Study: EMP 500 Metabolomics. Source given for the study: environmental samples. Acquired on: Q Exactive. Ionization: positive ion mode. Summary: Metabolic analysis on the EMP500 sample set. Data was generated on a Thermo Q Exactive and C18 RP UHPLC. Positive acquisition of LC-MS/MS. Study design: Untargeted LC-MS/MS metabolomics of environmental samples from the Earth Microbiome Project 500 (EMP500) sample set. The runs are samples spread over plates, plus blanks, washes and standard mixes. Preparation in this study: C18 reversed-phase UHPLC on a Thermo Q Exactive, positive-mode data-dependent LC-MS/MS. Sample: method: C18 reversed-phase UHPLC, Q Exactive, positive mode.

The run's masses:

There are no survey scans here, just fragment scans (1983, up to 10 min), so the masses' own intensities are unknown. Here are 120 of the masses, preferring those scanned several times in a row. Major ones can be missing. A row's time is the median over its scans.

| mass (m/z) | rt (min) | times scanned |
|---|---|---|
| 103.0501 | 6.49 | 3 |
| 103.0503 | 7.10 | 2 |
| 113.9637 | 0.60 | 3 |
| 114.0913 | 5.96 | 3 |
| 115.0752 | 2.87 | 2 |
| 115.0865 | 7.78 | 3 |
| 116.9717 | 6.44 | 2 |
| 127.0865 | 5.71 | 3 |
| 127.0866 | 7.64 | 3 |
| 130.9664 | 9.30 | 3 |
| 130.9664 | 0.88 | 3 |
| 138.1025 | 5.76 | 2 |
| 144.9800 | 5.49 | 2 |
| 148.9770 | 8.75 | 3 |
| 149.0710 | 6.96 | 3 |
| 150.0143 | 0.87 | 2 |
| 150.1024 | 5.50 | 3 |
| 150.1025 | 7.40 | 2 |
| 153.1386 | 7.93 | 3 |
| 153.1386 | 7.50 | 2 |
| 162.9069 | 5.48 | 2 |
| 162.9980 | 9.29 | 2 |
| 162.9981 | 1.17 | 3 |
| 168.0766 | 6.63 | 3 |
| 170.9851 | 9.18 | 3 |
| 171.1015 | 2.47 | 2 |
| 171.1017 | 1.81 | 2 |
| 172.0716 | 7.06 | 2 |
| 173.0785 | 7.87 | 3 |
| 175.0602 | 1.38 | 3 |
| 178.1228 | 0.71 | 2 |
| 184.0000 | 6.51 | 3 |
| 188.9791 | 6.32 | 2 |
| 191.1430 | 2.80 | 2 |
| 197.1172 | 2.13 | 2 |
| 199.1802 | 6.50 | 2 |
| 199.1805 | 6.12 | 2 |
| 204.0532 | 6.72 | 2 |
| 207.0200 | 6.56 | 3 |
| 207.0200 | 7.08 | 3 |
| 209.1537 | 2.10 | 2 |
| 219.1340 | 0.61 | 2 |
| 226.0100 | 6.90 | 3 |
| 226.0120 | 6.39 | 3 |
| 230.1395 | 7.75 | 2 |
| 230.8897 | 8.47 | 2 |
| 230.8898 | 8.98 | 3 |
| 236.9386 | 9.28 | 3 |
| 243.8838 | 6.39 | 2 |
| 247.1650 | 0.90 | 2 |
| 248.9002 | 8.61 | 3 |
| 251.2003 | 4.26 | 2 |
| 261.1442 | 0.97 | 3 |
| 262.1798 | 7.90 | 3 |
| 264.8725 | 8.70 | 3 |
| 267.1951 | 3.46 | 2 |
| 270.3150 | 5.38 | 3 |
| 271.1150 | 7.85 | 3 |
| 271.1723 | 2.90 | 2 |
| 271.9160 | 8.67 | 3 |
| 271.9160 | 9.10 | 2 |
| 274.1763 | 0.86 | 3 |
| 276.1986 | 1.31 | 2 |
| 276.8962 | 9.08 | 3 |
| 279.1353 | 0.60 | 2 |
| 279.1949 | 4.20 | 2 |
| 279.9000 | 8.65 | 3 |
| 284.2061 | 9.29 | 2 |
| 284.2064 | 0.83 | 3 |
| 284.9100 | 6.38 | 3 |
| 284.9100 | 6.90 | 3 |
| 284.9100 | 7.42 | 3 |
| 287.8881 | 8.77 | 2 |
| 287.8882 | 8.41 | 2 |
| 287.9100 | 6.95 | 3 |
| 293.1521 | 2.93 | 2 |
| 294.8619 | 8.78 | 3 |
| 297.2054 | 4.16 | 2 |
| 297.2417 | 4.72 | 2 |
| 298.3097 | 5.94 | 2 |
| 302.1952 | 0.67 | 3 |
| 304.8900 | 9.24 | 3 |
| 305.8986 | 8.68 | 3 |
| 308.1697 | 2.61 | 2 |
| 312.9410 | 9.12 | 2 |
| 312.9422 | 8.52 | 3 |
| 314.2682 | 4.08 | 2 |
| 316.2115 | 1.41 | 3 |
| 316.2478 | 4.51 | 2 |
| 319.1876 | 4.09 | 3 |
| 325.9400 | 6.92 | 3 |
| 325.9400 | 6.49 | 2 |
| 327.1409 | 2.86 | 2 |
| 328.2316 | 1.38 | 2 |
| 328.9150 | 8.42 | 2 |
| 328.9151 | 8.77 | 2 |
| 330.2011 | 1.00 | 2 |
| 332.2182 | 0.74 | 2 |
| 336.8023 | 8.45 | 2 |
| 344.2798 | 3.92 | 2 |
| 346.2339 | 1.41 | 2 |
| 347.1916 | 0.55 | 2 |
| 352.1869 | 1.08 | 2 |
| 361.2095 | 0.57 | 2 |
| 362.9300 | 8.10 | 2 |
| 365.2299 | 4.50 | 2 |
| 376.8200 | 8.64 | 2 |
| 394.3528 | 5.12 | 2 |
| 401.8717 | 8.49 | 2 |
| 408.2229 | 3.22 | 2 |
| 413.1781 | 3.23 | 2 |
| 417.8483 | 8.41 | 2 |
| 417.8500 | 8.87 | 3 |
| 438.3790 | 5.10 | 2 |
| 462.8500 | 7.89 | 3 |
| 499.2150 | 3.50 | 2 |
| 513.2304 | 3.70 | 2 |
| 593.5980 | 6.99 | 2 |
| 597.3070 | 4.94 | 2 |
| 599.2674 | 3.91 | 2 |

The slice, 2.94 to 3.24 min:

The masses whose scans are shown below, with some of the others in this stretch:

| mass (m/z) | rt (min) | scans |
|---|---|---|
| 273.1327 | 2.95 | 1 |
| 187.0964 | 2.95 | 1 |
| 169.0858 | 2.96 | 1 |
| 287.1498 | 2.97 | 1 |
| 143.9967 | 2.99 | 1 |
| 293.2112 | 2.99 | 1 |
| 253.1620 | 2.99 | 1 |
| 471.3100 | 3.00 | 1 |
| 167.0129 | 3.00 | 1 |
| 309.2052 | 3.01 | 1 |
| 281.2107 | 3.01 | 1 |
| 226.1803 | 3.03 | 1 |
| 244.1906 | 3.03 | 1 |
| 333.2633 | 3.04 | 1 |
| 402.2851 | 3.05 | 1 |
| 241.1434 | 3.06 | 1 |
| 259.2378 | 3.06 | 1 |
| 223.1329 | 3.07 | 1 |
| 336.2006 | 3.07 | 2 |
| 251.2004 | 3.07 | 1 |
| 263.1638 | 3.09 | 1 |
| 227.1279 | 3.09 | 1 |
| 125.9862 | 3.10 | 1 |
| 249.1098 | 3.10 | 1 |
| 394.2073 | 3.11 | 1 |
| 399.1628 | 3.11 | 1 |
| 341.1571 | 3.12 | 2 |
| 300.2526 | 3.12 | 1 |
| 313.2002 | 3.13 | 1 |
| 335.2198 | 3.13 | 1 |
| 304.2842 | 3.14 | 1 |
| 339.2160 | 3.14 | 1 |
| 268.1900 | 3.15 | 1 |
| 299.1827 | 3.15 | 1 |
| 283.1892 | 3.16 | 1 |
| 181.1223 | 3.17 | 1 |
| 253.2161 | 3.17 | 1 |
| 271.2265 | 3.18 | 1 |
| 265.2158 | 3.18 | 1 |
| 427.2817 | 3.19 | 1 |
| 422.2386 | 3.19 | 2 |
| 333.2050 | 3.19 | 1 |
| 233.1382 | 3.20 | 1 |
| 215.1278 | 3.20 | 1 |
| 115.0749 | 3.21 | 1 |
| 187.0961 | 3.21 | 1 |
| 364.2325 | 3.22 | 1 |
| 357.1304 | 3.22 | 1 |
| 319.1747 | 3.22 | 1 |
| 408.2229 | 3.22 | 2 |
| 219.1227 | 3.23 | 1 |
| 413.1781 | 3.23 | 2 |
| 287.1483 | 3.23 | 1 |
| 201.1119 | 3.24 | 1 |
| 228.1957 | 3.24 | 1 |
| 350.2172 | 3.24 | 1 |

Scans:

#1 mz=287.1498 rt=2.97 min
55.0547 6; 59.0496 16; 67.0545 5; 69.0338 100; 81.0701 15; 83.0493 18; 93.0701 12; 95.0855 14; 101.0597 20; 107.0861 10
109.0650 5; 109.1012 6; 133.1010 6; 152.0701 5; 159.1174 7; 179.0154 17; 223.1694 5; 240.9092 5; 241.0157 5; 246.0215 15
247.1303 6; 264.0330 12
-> Losses from the precursor: C6H12O6 to 107.0861. Best ion formula, uncertain: C14H23O6+. Another ion of the same compound would help confirm this.

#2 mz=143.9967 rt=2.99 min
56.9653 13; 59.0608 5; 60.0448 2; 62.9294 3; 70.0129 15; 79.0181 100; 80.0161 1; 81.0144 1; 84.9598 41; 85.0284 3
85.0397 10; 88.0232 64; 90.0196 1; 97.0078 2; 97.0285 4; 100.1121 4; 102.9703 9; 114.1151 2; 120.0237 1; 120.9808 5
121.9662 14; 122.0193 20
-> Low-mass fragments fit 79.0181 C5H3O+.

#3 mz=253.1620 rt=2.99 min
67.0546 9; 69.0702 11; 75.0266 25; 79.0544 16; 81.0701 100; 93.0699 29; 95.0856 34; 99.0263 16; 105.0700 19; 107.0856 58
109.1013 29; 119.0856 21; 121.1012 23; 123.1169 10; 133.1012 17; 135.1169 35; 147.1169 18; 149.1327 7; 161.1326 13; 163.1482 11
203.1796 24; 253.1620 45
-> Best ion formula, uncertain: C15H25OS+.

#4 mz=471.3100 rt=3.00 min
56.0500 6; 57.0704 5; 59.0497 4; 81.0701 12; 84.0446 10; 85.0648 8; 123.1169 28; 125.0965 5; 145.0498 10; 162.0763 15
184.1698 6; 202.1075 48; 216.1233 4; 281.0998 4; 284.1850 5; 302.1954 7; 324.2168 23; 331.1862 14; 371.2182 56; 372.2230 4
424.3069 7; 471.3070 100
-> Low-mass fragments fit 125.0965 C8H13O+, 123.1169 C9H15+, 84.0446 C4H6NO+, 81.0701 C6H9+, 56.0500 C3H6N+.

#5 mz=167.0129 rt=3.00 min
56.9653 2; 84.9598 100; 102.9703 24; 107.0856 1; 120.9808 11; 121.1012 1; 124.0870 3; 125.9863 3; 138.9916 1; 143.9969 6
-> Reads as inorganic or metal-containing ion.

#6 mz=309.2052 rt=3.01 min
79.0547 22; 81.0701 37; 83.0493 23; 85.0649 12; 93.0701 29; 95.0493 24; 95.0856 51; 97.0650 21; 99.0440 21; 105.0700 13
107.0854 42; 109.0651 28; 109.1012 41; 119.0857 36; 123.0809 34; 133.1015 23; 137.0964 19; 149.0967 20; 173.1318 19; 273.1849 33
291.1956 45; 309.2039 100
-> Assigned ions: 291.1956 C18H27O3+, 109.1012 C8H13+, 107.0854 C8H11+, 95.0856 C7H11+. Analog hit: FA 18:2;O3 | [M+H-2H2O]+ | delta +15.9949 | +O. Ion formula C18H29O4+. The link is tentative.

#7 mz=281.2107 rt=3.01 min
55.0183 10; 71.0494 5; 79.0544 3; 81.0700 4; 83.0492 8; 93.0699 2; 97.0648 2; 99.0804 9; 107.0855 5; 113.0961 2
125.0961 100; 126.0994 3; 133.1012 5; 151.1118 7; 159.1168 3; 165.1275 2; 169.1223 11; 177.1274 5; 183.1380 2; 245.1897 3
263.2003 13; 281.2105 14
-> Fragments: 263.2003 C17H27O2+, 169.1223 C10H17O2+, 125.0961 C8H13O+, 99.0804 C6H11O+, 83.0492 C5H7O+, 55.0183 C3H3O+. Composition C17H29O3+; not identified further.

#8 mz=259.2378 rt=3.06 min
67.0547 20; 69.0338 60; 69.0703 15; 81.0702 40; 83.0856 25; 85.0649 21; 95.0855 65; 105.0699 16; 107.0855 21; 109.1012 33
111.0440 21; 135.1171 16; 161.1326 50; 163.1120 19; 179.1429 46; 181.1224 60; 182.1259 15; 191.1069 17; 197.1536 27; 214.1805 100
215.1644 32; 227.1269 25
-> Losses from the precursor: C2H7N to 214.1805. Ion C14H31N2O2+, likely [M+H]+ of C14H30N2O2; structure open. A better scan would help confirm this.

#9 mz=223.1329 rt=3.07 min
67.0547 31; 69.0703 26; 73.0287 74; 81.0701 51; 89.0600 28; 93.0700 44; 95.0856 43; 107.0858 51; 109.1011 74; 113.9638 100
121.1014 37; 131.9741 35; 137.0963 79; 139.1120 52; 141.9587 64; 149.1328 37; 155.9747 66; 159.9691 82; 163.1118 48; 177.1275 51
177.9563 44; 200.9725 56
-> Losses from the precursor: CH2O2 to 177.1275, C2H4O2 to 163.1118, C2H2O3 to 149.1328. Best ion formula, uncertain: C13H19O3+.

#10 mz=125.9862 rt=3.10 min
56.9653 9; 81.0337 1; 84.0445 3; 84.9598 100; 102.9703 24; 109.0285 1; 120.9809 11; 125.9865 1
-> Probably not a sample metabolite as such: calcium adduct ion, CaC3H4NO2+.

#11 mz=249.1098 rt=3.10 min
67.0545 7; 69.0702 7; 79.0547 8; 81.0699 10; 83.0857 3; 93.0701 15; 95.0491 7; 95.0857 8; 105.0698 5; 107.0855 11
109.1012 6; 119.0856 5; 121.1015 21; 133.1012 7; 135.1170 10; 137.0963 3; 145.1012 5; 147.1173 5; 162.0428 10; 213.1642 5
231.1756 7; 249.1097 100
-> Ion C12H18NaO4+, likely [M+Na]+ of C12H18O4; structure open.

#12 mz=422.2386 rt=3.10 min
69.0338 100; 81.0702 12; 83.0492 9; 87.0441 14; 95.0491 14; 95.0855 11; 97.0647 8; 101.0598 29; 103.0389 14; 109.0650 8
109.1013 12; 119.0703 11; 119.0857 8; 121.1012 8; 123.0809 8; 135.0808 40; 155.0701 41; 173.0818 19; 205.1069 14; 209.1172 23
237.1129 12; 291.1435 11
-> Ion C19H36NO9+, likely [M+NH4]+ of C19H32O9; structure open. A better scan would help confirm this.

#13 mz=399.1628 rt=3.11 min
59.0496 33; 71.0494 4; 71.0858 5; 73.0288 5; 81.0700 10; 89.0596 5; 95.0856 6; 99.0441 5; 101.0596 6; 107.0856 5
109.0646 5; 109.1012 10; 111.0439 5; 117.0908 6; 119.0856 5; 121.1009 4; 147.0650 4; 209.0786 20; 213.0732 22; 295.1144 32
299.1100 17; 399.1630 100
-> Low-mass fragments fit 109.1012 C8H13+, 95.0856 C7H11+, 81.0700 C6H9+, 73.0288 C3H5O2+, 59.0496 C3H7O+.

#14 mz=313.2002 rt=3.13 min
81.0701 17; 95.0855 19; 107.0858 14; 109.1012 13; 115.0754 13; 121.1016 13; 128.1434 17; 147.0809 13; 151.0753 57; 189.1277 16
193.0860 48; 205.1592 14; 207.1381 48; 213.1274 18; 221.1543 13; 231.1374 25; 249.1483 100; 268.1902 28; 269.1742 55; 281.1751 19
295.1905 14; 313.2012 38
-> Losses from the precursor: H2O to 295.1905, CH4O to 281.1751. Ion C17H29O5+, likely [M+H]+ of C17H28O5; structure open.
Possible structures for C17H28O5 [M+H]+ (probability): Arteether, CCOC1OC2OC3(C)CCC4C(C)CCC(C1C)C24OO3, p=0.11 | methyl 9-(2-methoxy-3,4-dimethyl-5-oxofuran-2-yl)nonanoate, COC(=O)CCCCCCCCC1(OC)OC(=O)C(C)=C1C, p=0.10 | other, p=0.79

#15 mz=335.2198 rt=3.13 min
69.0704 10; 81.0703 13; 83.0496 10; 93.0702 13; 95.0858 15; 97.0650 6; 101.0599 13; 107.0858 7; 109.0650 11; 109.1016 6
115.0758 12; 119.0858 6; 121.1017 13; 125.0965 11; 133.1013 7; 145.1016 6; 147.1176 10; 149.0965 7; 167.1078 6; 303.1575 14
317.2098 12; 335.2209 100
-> Losses from the precursor: H2O to 317.2098. Best ion formula, uncertain: C20H31O4+. A better scan would help confirm this.

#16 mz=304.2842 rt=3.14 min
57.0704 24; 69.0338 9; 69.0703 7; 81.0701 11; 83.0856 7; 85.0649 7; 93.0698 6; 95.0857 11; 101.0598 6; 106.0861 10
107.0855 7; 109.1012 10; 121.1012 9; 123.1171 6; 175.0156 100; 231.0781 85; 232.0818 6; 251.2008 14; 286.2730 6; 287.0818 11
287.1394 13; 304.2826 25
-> Best ion formula, uncertain: C17H38NO3+. A better scan would help confirm this. Some main peaks are unassigned, so the spectrum may be mixed.

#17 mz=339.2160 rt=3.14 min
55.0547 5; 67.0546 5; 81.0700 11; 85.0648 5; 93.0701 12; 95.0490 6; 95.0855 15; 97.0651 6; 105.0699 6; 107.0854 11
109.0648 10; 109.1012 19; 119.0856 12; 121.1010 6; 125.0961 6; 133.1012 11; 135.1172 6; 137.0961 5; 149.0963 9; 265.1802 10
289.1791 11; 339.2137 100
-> Best ion formula, uncertain: C17H32NaO5+. Another ion of the same compound would help confirm this.

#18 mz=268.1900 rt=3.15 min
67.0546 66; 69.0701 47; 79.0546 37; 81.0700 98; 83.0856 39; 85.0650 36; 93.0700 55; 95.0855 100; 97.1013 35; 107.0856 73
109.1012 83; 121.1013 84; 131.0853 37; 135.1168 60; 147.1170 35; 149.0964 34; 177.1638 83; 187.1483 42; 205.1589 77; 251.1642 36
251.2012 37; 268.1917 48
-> Composition C15H26NO3+; not identified further.

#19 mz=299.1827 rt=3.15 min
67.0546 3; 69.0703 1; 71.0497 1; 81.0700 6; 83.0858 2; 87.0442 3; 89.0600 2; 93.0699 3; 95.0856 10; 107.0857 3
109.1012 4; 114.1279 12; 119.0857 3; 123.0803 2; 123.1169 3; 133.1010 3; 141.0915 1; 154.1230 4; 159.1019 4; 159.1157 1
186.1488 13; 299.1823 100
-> Low-mass fragments fit 159.1019 C8H15O3+, 114.1279 C7H16N+, 109.1012 C8H13+, 95.0856 C7H11+, 81.0700 C6H9+.

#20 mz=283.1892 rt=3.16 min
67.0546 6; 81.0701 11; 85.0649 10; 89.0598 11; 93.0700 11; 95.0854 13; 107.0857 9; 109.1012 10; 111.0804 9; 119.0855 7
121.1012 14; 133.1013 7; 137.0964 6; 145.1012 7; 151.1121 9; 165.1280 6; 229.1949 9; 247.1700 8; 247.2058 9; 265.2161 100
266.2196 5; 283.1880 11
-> Assigned ions: 121.1012 C9H13+, 109.1012 C8H13+, 95.0854 C7H11+, 93.0700 C7H9+, 85.0649 C5H9O+, 81.0701 C6H9+. Best ion formula, uncertain: C14H28NaO4+. Some main peaks are unassigned, so the spectrum may be mixed.

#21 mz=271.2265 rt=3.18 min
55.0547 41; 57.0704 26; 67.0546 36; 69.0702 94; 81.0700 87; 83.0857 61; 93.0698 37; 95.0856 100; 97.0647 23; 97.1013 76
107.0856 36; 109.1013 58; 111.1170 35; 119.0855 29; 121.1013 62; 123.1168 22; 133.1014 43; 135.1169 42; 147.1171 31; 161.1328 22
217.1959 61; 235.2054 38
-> Losses from the precursor: 2 H2O to 235.2054, 3 H2O to 217.1959. Composition C16H31O3+; not identified further. Class: Fatty Acyls.

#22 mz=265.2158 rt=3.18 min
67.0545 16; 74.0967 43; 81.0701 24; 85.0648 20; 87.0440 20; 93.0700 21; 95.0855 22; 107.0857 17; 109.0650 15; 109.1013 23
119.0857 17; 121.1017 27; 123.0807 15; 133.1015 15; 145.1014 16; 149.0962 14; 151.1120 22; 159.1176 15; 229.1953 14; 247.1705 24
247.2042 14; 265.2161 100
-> Losses from the precursor: 2 H2O to 229.1953. Composition C17H29O2+; not identified further.

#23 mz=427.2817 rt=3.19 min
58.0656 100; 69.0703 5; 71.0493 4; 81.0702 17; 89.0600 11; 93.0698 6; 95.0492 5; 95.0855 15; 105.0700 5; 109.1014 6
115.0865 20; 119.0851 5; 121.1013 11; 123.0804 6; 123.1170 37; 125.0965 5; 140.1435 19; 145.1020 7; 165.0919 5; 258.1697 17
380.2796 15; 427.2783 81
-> Composition C22H39N2O6+; not identified further.

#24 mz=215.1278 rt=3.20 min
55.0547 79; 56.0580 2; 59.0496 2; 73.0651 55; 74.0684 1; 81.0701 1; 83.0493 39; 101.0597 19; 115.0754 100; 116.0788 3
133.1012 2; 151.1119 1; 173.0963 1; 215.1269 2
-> Assigned ions: 115.0754 C6H11O2+, 73.0651 C4H9O+, 55.0547 C4H7+. Best ion formula, uncertain: C11H19O4+.

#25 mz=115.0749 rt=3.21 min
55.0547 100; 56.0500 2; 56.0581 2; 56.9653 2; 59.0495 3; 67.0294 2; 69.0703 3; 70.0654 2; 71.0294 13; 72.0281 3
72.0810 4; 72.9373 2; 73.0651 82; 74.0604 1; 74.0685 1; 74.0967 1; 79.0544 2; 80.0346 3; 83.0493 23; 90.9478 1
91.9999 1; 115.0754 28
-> Losses from the precursor: CH4O to 83.0493, C2H2O to 73.0651, C2H4O2 to 55.0547. Ion C6H11O2+, likely [M+H]+ of C6H10O2; structure open.

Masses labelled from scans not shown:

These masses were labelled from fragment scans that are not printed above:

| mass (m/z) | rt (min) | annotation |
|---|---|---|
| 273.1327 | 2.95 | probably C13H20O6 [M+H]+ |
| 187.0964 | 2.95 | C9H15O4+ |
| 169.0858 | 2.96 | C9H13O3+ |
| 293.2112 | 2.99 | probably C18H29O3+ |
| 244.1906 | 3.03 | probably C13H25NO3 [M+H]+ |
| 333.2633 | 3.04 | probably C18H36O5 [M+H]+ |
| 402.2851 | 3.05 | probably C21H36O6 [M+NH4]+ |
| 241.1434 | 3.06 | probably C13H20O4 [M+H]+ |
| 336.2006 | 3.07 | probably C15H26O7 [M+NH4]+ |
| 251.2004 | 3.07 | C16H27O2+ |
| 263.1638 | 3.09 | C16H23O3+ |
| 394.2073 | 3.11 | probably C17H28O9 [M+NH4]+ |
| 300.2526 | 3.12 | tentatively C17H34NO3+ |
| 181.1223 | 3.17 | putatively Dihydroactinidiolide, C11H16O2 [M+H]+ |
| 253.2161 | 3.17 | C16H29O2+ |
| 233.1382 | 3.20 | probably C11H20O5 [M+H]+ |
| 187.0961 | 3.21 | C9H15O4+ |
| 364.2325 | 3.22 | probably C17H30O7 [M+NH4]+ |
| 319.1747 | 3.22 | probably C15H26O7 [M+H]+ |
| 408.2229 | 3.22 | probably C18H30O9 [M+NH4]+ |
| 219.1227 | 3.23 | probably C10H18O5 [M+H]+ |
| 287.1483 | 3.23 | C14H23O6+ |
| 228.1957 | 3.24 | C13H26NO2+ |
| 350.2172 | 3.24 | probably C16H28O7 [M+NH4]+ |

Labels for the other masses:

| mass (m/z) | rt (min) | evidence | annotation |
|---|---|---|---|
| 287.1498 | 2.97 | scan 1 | tentatively C14H23O6+ |
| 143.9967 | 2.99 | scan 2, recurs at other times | no label (perhaps background, or a peak's tail) |
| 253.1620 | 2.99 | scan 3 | tentatively C15H25OS+ |
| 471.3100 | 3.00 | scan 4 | no label |
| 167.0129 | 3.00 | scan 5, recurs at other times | probably an inorganic or metal-containing ion (perhaps background, or a peak's tail) |
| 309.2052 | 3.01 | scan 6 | C18H29O4+ |
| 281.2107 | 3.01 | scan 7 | C17H29O3+ |
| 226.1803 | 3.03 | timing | probably [M+H-H2O]+ of the molecule that gives 244.1906 (C13H25NO3) |
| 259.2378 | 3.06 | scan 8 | probably C14H30N2O2 [M+H]+ |
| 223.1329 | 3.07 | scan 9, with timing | probably [M+H-H2O]+ of the molecule that gives 241.1434 (C13H20O4) |
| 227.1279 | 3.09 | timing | probably [M+H]+ of the molecule that gives 249.1098 (C12H18O4) |
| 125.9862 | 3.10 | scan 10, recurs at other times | probably a calcium adduct ion (perhaps background, or a peak's tail) |
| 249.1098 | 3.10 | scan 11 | probably C12H18O4 [M+Na]+ |
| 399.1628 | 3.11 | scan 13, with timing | probably [M+Na]+ of the molecule that gives 394.2073 (C17H28O9) |
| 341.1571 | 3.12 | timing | probably [M+Na]+ of the molecule that gives 336.2006 (C15H26O7) |
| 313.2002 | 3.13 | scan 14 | probably C17H28O5 [M+H]+ |
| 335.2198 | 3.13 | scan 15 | tentatively C20H31O4+ |
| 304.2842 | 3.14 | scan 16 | tentatively C17H38NO3+ (the spectrum may be mixed) |
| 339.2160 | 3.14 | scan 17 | tentatively C17H32NaO5+ |
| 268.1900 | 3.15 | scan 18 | C15H26NO3+ |
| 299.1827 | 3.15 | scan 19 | no label |
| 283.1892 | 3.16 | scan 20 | tentatively C14H28NaO4+ (the spectrum may be mixed) |
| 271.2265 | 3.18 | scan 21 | C16H31O3+ |
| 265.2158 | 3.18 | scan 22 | C17H29O2+ |
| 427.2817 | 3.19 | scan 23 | C22H39N2O6+ |
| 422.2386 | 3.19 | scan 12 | probably C19H32O9 [M+NH4]+ |
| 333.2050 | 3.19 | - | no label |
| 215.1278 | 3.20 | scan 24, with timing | probably [M+H-H2O]+ of the molecule that gives 233.1382 (C11H20O5) |
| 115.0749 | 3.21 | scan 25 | probably C6H10O2 [M+H]+ |
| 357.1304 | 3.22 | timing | probably [M+K]+ of the molecule that gives 319.1747 (C15H26O7) |
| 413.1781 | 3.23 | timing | probably [M+Na]+ of the molecule that gives 408.2229 (C18H30O9) |
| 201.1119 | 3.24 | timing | probably [M+H-H2O]+ of the molecule that gives 219.1227 (C10H18O5) |

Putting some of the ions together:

- At 3.03 min, 2 masses probably come from one molecule, C13H25NO3: 244.1906 [M+H]+ and 226.1803 [M+H-H2O]+.
- At 3.06 min, 2 masses probably come from one molecule, C13H20O4: 241.1434 [M+H]+ and 223.1329 [M+H-H2O]+.
- At 3.07 min, 2 masses probably come from one molecule, C15H26O7: 336.2006 [M+NH4]+ and 341.1571 [M+Na]+.
- At 3.10 min, 2 masses probably come from one molecule, C12H18O4: 249.1098 [M+Na]+ and 227.1279 [M+H]+.
- At 3.11 min, 2 masses probably come from one molecule, C17H28O9: 394.2073 [M+NH4]+ and 399.1628 [M+Na]+.
- At 3.20 min, 2 masses probably come from one molecule, C11H20O5: 233.1382 [M+H]+ and 215.1278 [M+H-H2O]+.
- At 3.22 min, 2 masses probably come from one molecule, C15H26O7: 319.1747 [M+H]+ and 357.1304 [M+K]+.
- At 3.22 min, 2 masses probably come from one molecule, C18H30O9: 408.2229 [M+NH4]+ and 413.1781 [M+Na]+.
- At 3.23 min, 2 masses probably come from one molecule, C10H18O5: 219.1227 [M+H]+ and 201.1119 [M+H-H2O]+.